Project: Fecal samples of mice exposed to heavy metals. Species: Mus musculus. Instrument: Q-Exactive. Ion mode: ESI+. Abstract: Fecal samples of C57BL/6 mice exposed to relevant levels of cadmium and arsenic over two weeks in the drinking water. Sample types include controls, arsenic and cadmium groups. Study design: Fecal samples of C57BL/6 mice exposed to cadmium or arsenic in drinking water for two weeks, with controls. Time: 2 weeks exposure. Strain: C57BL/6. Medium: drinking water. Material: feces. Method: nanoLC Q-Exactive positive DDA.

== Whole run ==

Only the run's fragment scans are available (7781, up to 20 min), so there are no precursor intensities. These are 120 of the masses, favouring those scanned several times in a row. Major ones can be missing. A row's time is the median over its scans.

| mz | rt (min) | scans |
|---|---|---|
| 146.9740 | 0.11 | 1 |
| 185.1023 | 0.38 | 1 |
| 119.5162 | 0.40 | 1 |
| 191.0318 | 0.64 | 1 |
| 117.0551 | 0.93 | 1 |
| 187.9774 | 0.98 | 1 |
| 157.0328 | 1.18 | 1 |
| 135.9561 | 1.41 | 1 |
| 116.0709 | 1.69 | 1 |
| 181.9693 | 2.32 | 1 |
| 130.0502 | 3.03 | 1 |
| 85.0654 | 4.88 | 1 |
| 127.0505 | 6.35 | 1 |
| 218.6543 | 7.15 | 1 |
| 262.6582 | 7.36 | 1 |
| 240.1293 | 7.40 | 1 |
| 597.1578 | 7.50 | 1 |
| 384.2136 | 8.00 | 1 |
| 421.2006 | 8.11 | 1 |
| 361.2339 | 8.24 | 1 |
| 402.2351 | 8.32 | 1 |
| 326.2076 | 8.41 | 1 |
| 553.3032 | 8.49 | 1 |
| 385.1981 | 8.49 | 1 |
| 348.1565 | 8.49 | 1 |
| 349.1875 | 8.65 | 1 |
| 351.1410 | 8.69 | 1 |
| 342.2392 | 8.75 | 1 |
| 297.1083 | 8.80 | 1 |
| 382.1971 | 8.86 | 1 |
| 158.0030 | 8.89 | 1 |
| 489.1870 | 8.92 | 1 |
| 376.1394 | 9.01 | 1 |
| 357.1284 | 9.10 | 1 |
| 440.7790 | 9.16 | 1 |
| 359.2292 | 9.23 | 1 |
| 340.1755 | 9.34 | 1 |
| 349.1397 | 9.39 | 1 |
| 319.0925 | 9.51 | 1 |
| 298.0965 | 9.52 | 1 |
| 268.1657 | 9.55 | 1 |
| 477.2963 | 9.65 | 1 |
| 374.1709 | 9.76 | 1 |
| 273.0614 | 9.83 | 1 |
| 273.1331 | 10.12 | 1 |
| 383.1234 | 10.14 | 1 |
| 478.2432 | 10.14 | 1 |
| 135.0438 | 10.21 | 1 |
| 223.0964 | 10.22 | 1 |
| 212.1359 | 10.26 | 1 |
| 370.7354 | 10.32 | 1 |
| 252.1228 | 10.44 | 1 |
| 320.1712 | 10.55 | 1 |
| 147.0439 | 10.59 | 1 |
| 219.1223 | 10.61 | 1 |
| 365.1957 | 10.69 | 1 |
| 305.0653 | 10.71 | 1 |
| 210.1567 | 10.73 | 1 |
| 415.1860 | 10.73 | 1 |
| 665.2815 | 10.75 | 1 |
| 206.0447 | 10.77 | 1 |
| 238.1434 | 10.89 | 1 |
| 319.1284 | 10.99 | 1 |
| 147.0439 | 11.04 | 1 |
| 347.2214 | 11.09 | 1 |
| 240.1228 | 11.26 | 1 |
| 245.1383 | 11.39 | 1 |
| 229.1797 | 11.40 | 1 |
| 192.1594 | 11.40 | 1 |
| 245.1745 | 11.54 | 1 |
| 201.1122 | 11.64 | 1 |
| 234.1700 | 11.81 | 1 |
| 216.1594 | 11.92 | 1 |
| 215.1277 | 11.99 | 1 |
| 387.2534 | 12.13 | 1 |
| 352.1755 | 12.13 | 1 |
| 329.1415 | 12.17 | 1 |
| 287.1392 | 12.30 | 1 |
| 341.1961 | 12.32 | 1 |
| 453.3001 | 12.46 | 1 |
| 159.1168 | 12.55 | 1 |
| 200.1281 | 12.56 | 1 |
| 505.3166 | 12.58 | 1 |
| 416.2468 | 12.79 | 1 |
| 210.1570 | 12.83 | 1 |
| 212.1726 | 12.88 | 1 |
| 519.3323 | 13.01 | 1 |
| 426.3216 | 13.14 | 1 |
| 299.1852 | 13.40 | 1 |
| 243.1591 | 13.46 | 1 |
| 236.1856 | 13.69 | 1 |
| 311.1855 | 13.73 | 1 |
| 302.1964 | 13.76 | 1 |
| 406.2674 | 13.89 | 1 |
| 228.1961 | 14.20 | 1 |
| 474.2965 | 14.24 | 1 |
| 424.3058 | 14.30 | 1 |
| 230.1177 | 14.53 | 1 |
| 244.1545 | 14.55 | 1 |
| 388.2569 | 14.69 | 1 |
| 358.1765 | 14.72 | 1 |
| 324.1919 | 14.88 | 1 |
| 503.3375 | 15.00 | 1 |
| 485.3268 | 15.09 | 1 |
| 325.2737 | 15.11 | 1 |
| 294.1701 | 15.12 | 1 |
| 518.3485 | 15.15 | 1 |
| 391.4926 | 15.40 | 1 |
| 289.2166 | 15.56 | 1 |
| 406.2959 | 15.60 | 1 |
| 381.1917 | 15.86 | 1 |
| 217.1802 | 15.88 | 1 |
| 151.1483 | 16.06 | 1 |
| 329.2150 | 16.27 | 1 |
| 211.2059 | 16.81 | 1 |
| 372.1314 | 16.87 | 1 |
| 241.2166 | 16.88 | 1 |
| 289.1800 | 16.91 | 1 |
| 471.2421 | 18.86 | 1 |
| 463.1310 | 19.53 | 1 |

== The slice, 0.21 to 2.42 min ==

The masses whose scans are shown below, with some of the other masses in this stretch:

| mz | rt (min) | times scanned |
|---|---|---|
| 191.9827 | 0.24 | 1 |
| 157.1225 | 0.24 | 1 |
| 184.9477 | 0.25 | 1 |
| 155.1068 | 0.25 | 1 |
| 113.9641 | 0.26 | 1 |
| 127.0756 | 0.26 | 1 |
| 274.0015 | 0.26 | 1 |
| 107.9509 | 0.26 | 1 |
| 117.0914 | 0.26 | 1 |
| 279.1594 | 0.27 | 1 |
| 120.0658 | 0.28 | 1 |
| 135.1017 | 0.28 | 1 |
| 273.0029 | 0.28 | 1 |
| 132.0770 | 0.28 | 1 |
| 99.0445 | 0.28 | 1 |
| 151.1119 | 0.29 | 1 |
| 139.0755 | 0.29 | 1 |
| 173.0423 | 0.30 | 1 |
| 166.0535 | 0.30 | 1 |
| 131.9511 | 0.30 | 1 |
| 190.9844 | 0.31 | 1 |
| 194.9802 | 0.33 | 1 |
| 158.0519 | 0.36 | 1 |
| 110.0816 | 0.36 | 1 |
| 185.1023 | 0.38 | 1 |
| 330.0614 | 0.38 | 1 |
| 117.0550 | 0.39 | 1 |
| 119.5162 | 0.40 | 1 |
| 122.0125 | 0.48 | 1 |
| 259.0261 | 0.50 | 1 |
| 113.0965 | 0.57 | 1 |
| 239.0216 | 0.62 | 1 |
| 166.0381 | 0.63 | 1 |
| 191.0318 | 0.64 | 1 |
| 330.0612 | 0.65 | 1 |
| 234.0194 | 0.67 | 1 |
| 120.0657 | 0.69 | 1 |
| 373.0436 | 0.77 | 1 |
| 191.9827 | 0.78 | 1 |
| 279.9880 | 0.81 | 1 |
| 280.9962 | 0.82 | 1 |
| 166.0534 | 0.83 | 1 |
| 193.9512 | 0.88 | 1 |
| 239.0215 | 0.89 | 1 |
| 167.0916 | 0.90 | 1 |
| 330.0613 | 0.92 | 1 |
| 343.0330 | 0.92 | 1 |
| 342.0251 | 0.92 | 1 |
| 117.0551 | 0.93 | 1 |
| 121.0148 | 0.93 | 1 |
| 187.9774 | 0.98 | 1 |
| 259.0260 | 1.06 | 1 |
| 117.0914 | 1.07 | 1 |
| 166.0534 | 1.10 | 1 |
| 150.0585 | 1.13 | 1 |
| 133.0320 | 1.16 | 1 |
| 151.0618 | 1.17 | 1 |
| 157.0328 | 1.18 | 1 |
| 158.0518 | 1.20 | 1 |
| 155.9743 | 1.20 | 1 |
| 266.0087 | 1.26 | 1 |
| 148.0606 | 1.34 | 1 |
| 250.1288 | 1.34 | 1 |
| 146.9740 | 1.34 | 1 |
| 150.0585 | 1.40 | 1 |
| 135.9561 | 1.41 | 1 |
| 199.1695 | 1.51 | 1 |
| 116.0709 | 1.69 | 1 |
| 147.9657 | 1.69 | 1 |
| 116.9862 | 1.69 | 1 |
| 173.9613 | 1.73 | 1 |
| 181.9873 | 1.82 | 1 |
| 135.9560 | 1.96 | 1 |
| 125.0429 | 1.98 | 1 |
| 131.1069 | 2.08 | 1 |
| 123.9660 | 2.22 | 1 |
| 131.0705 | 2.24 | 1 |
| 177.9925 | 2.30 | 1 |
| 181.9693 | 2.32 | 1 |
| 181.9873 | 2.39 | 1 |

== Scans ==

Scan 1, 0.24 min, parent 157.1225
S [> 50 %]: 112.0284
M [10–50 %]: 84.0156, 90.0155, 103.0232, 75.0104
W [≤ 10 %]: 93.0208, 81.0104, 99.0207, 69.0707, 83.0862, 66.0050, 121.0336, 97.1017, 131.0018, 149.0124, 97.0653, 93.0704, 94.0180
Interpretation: Ion C9H17O2+, likely [M+H]+ of C9H16O2; structure open. Much of the strong signal is not assigned to this ion.

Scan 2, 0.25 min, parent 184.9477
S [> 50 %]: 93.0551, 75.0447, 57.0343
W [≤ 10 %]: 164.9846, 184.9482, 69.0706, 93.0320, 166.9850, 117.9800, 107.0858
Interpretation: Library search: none. Formula: undetermined.

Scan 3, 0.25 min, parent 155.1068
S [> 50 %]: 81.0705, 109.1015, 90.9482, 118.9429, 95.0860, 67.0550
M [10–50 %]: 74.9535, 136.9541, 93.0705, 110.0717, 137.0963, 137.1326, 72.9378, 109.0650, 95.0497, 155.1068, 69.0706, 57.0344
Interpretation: Ion C9H15O2+, likely [M+H]+ of C9H14O2; structure open. Confidence 0.86.
Annotated peaks:
- 155.1068 = precursor
- 137.0963 = C9H13O+ (H2O lost)
- 109.1015 = C8H13+ (CH2O2 lost)
- 109.0650 = C7H9O+ (C2H6O lost)
- 95.0860 = C7H11+ (C2H4O2 lost)
- 95.0497 = C6H7O+ (C3H8O lost)
- 93.0705 = C7H9+ (C2H6O2 lost)
- 81.0705 = C6H9+ (C3H6O2 lost)
- 69.0706 = C5H9+ (C4H6O2 lost)
- 67.0550 = C5H7+ (C4H8O2 lost)
- 57.0344 = C3H5O+ (C6H10O lost)

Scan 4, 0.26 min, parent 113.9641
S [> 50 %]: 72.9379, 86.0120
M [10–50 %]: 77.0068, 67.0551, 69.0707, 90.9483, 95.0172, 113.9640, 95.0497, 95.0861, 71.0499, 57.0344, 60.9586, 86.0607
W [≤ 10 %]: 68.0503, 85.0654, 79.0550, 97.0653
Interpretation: Probably not a sample metabolite as such: iron adduct ion, FeC2H4NO+. A better scan would help confirm this. Confidence 0.95.

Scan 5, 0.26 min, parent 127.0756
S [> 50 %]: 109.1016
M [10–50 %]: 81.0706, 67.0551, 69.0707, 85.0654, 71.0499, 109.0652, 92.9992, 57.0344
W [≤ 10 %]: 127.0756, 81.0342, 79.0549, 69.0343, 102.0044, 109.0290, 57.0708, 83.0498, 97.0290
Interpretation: Ion C7H11O2+, likely [M+H]+ of C7H10O2; structure open. Confidence 0.89.
Annotated peaks:
- 127.0756 = precursor
- 109.0652 = C7H9O+ (H2O lost)
- 97.0290 = C5H5O2+ (C2H6 lost)
- 85.0654 = C5H9O+ (C2H2O lost)
- 83.0498 = C5H7O+ (C2H4O lost)
- 81.0706 = C6H9+ (CH2O2 lost)
- 81.0342 = C5H5O+ (C2H6O lost)
- 79.0549 = C6H7+ (CH4O2 lost)
- 71.0499 = C4H7O+ (C3H4O lost)
- 69.0707 = C5H9+ (C2H2O2 lost)
- 69.0343 = C4H5O+ (C3H6O lost)
- 67.0551 = C5H7+ (C2H4O2 lost)
- 57.0708 = C4H9+ (C3H2O2 lost)
- 57.0344 = C3H5O+ (C4H6O lost)

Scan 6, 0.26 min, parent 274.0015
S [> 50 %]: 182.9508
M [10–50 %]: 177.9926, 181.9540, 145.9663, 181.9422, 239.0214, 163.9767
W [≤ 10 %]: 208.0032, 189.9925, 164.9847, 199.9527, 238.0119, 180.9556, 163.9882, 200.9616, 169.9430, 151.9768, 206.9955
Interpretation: Likely inorganic or metal-containing ion. Confidence 0.80.

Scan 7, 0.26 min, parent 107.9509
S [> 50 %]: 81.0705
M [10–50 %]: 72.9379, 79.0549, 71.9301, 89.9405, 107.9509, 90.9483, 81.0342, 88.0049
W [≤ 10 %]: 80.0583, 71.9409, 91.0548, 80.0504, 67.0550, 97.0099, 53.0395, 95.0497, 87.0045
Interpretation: Probably not a sample metabolite as such: iron adduct ion, FeH4O3+. Confidence 0.97.

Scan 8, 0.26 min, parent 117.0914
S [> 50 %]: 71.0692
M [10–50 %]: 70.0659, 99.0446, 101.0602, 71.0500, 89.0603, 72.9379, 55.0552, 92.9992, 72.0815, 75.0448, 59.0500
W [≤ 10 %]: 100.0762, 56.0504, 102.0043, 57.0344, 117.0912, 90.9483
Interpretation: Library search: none. Formula: undetermined. Precursor loses C2H4 to 89.0603, C3H6 to 75.0448, C2H6O to 71.0500. Small ions: 101.0602 C5H9O2+, 89.0603 C4H9O2+, 75.0448 C3H7O2+, 72.0815 C4H10N+, 71.0500 C4H7O+, 70.0659 C4H8N+, 59.0500 C3H7O+, 57.0344 C3H5O+, 56.0504 C3H6N+, 55.0552 C4H7+. Possible markers: 89.0603 (polyethylene glycol unit), 70.0659 (proline immonium).

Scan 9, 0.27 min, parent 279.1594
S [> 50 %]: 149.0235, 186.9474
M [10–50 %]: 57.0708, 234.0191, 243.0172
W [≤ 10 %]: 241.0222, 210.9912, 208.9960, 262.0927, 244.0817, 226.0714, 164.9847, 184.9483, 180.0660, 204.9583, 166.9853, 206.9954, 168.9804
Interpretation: Ion formula C16H23O4+; adduct and structure open. A better scan would help confirm this. Much of the strong signal is not assigned to this ion.

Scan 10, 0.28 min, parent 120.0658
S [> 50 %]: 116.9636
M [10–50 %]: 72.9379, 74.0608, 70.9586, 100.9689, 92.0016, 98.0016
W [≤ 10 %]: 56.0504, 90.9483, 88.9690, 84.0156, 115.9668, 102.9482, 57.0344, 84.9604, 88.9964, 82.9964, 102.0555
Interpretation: Ion formula C4H10NO3+; adduct and structure open. Much of the strong signal is not assigned to this ion.

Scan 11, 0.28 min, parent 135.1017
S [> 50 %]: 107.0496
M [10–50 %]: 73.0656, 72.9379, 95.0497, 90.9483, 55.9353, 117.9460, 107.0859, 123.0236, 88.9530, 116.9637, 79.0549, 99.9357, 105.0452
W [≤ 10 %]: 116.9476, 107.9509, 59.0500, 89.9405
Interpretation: Ion C6H15O3+, likely [M+H]+ of C6H14O3; structure open. Much of the strong signal is not assigned to this ion.

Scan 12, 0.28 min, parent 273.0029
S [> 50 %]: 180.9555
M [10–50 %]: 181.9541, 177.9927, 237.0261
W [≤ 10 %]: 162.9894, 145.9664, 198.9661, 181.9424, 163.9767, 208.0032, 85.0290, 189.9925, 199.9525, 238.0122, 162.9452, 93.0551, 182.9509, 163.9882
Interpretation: Probably not a sample metabolite as such: iron adduct ion, FeC7H14O6Na+. Confidence 0.78.

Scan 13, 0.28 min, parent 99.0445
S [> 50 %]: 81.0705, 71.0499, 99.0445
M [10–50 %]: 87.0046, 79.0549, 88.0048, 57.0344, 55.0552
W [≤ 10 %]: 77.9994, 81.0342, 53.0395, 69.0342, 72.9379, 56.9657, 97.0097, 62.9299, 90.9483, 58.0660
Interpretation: Best ion formula, uncertain: C5H7O2+.

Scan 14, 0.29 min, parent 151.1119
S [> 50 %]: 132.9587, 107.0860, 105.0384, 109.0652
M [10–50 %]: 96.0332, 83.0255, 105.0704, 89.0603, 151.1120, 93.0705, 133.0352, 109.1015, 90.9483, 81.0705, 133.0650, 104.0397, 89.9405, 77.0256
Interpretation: Ion formula C10H15O+; adduct and structure open. Much of the strong signal is not assigned to this ion.

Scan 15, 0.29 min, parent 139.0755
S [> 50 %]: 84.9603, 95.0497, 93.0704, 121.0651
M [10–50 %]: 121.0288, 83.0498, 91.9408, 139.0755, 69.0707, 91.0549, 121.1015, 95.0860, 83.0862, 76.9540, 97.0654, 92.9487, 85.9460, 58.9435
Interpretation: Ion C8H11O2+, likely [M+H]+ of C8H10O2; structure open. Confidence 0.73.
Structure candidates for C8H10O2 [M+H]+, most likely first:
- 2-Phenoxyethanol, OCCOc1ccccc1 (0.12)
- 4-Hydroxyphenylethanol, OCCc1ccc(O)cc1 (0.08)
- other (0.80)
Annotated peaks:
- 139.0755 = precursor
- 121.0651 = C8H9O+ (H2O lost)
- 97.0654 = C6H9O+ (C2H2O lost)
- 95.0860 = C7H11+ (CO2 lost)
- 95.0497 = C6H7O+ (C2H4O lost)
- 93.0704 = C7H9+ (CH2O2 lost)
- 91.0549 = C7H7+ (CH4O2 lost)
- 83.0862 = C6H11+ (C2O2 lost)
- 83.0498 = C5H7O+ (C3H4O lost)
- 69.0707 = C5H9+ (C3H2O2 lost)

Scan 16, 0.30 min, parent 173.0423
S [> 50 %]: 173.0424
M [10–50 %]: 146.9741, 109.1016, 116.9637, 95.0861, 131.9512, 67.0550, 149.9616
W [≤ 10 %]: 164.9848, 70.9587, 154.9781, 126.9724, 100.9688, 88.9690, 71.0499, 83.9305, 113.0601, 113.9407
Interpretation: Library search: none. Formula: undetermined. Small ions: 71.0499 C4H7O+.

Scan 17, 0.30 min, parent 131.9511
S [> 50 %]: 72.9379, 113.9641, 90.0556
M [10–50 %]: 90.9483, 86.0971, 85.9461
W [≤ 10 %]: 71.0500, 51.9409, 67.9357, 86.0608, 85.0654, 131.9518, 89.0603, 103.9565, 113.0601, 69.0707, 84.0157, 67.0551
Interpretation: Probably not a sample metabolite as such: iron adduct ion, FeC3H3NNa+. Confidence 0.97.

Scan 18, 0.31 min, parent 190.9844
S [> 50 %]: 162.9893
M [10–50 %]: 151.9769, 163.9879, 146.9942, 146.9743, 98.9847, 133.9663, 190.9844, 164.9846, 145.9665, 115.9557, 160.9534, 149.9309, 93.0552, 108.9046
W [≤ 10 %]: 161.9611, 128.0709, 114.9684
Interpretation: Likely inorganic or metal-containing ion. Confidence 0.80.

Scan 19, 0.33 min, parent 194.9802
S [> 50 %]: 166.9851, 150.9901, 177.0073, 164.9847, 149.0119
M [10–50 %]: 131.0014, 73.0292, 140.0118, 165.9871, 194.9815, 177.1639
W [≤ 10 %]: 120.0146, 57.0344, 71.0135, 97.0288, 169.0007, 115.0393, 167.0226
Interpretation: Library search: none. Formula: undetermined. Precursor loses CO to 166.9851, CO2 to 150.9901.

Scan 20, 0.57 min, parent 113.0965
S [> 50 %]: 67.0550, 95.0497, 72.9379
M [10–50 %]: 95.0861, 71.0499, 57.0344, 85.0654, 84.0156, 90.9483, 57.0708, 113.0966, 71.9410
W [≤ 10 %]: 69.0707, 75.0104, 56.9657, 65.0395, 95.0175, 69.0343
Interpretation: Ion C7H13O+, likely [M+H]+ of C7H12O; structure open. Confidence 0.76.
Structure candidates for C7H12O [M+H]+, most likely first:
- 4-Heptenal, CCC=CCCC=O (0.08)
- 1-Hepten-3-one, C=CC(=O)CCCC (0.04)
- 3-ethylpenta-1,4-dien-3-ol, C=CC(O)(C=C)CC (0.04)
- 1,6-Heptadien-4-ol, C=CCC(O)CC=C (0.03)
- other (0.81)
Annotated peaks:
- 113.0966 = precursor
- 95.0861 = C7H11+ (H2O lost)
- 85.0654 = C5H9O+ (C2H4 lost)
- 71.0499 = C4H7O+ (C3H6 lost)
- 69.0707 = C5H9+ (C2H4O lost)
- 69.0343 = C4H5O+ (C3H8 lost)
- 67.0550 = C5H7+ (C2H6O lost)
- 65.0395 = C5H5+
- 57.0708 = C4H9+ (C3H4O lost)
- 57.0344 = C3H5O+ (C4H8 lost)

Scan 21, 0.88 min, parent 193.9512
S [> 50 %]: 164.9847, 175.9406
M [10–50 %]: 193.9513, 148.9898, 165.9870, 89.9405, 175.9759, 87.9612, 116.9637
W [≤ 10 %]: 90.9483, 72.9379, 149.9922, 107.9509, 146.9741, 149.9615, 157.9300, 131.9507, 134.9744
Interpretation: Likely inorganic or metal-containing ion. Confidence 0.80.

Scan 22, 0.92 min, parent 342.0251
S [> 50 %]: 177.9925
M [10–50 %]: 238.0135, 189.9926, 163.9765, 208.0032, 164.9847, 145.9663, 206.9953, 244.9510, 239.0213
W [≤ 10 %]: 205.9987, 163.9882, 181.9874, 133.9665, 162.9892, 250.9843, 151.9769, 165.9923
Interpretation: Probably not a sample metabolite as such: iron adduct ion, FeC9H18O10+. Confidence 0.77.

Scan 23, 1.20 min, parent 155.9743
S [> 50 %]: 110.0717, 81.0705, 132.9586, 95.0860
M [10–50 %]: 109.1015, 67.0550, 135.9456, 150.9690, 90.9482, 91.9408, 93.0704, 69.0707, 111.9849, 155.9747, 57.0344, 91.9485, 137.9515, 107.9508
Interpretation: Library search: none. Formula: undetermined. Precursor loses CO2 to 111.9849.

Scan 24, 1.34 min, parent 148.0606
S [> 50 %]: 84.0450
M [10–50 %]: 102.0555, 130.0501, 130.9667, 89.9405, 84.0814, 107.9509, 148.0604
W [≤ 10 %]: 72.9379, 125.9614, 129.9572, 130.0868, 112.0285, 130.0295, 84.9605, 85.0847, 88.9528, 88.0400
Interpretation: Likely glutamic acid, NC(CCC(=O)O)C(=O)O (C5H9NO4, [M+H]+). A better scan would help confirm this. Confidence 0.89.
Structure candidates for C5H9NO4 [M+H]+, most likely first:
- glutamic acid, NC(CCC(=O)O)C(=O)O (0.89)
- other (0.11)
Annotated peaks:
- 148.0604 = precursor
- 130.0501 = C5H8NO3+ (H2O lost)
- 102.0555 = C4H8NO2+ (CH2O2 lost)
- 84.0450 = C4H6NO+ (CH2O2 + H2O lost)

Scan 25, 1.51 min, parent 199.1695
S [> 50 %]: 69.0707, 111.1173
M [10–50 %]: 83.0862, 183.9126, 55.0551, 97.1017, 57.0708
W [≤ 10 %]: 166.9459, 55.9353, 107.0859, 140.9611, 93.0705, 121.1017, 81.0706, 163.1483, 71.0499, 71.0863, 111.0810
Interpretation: Ion C12H23O2+, likely [M+H]+ of C12H22O2; structure open. Confidence 0.84.
Annotated peaks:
- 163.1483 = C12H19+ (2 H2O lost)
- 121.1017 = C9H13+
- 111.1173 = C8H15+ (C4H8O2 lost)
- 111.0810 = C7H11O+ (C5H12O lost)
- 107.0859 = C8H11+
- 97.1017 = C7H13+ (C5H10O2 lost)
- 93.0705 = C7H9+
- 83.0862 = C6H11+ (C6H12O2 lost)
- 81.0706 = C6H9+ (C6H14O2 lost)
- 71.0863 = C5H11+ (C7H12O2 lost)
- 71.0499 = C4H7O+ (C8H16O lost)
- 69.0707 = C5H9+ (C7H14O2 lost)
- 57.0708 = C4H9+ (C8H14O2 lost)
- 55.0551 = C4H7+ (C8H16O2 lost)

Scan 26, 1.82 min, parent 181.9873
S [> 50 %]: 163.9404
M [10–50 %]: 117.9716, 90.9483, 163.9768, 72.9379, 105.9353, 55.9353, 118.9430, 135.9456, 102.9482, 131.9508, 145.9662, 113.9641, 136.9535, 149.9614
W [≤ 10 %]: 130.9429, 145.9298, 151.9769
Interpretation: Likely inorganic or metal-containing ion. Confidence 0.80.

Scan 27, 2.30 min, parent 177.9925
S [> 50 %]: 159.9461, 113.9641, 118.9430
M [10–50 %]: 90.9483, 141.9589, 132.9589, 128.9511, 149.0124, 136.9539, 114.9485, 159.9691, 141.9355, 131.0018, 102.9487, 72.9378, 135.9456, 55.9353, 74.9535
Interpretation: Likely inorganic or metal-containing ion. Confidence 0.80.

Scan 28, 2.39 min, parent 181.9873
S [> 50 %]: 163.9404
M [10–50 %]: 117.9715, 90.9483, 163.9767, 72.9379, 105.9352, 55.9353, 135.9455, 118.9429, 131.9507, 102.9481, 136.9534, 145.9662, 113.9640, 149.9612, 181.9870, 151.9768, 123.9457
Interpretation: Likely inorganic or metal-containing ion. Confidence 0.80.

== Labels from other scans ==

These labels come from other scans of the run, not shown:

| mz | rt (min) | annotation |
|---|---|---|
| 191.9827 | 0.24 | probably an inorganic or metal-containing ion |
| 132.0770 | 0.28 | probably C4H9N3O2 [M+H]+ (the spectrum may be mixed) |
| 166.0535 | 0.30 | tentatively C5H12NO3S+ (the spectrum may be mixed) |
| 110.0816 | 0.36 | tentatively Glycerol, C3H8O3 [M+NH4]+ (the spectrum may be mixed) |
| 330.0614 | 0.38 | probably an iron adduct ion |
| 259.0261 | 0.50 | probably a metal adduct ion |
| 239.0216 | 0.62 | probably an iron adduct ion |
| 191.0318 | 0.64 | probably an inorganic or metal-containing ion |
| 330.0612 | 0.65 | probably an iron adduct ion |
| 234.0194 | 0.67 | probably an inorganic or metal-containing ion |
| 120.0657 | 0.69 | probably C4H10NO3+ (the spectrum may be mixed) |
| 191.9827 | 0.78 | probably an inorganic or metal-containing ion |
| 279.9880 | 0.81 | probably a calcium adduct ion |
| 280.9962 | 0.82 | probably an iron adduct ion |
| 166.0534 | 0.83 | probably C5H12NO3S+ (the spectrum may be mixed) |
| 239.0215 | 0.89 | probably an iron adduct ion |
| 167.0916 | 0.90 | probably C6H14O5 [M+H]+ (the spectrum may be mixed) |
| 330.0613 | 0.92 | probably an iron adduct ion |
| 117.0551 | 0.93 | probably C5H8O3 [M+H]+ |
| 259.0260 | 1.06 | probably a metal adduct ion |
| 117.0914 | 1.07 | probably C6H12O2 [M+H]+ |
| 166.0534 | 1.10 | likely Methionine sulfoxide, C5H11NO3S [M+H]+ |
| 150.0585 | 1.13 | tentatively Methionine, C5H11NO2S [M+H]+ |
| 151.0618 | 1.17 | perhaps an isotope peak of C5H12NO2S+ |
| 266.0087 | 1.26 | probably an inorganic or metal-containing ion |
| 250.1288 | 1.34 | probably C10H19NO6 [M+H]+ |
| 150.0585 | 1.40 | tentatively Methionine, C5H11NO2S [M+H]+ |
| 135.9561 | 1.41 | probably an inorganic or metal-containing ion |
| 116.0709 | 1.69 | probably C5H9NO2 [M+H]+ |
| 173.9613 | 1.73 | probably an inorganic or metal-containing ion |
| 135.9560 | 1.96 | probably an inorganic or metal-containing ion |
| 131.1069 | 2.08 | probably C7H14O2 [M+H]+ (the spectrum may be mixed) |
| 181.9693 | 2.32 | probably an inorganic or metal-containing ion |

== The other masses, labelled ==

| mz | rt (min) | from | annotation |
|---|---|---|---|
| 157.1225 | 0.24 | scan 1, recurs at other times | probably C9H16O2 [M+H]+ (the spectrum may be mixed) (perhaps background, or a peak's tail) |
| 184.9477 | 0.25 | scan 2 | unknown |
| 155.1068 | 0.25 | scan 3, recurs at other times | probably C9H14O2 [M+H]+ (perhaps background, or a peak's tail) |
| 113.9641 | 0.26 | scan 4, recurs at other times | probably an iron adduct ion (perhaps background, or a peak's tail) |
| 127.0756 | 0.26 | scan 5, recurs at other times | probably C7H10O2 [M+H]+ (perhaps background, or a peak's tail) |
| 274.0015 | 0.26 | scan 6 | probably an inorganic or metal-containing ion |
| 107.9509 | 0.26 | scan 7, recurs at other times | probably an iron adduct ion (perhaps background, or a peak's tail) |
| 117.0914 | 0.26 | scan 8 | unknown |
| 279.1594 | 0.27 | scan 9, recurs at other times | probably C16H23O4+ (the spectrum may be mixed) (perhaps background, or a peak's tail) |
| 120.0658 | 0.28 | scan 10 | probably C4H10NO3+ (the spectrum may be mixed) |
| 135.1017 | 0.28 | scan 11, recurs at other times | probably C6H14O3 [M+H]+ (the spectrum may be mixed) (perhaps background, or a peak's tail) |
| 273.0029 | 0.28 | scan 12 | probably an iron adduct ion |
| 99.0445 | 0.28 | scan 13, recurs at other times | tentatively C5H7O2+ (perhaps background, or a peak's tail) |
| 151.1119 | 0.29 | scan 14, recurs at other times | probably C10H15O+ (the spectrum may be mixed) (perhaps background, or a peak's tail) |
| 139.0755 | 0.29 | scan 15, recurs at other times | probably C8H10O2 [M+H]+ (perhaps background, or a peak's tail) |
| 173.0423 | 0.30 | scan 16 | unknown |
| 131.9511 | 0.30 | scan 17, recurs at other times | probably an iron adduct ion (perhaps background, or a peak's tail) |
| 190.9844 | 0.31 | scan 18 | probably an inorganic or metal-containing ion |
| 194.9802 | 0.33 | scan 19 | unknown |
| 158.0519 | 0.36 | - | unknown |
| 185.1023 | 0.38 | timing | probably [2M+H]+ of the molecule that gives 110.0816 (tentatively Glycerol) |
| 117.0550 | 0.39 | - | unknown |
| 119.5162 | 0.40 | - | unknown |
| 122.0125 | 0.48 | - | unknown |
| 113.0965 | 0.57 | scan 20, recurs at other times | probably C7H12O [M+H]+ (perhaps background, or a peak's tail) |
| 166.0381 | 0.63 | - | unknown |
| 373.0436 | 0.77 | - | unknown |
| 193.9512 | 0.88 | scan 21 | probably an inorganic or metal-containing ion |
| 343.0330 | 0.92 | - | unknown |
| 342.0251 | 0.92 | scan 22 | probably an iron adduct ion |
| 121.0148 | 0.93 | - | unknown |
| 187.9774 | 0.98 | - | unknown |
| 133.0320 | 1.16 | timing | probably [M+H-NH3]+ of the molecule that gives 150.0585 (tentatively Methionine) |
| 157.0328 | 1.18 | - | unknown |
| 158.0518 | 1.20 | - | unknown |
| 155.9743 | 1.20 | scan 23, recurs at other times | unknown (perhaps background, or a peak's tail) |
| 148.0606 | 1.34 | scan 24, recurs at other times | likely glutamic acid, C5H9NO4 [M+H]+ (perhaps background, or a peak's tail) |
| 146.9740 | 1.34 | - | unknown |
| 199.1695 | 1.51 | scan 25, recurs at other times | probably C12H22O2 [M+H]+ (perhaps background, or a peak's tail) |
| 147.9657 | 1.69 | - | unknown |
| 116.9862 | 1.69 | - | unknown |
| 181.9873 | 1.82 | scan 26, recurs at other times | probably an inorganic or metal-containing ion (perhaps background, or a peak's tail) |
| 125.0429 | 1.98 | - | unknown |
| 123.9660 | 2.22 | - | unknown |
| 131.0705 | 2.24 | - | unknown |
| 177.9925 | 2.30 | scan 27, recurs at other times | probably an inorganic or metal-containing ion (perhaps background, or a peak's tail) |
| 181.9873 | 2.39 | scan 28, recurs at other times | probably an inorganic or metal-containing ion (perhaps background, or a peak's tail) |

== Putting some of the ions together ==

- At 0.36 min, 2 masses probably come from one molecule, tentatively Glycerol (C3H8O3): 110.0816 [M+NH4]+ and 185.1023 [2M+H]+.
- At 1.13 min, 2 masses probably come from one molecule, tentatively Methionine (C5H11NO2S): 150.0585 [M+H]+ and 133.0320 [M+H-NH3]+.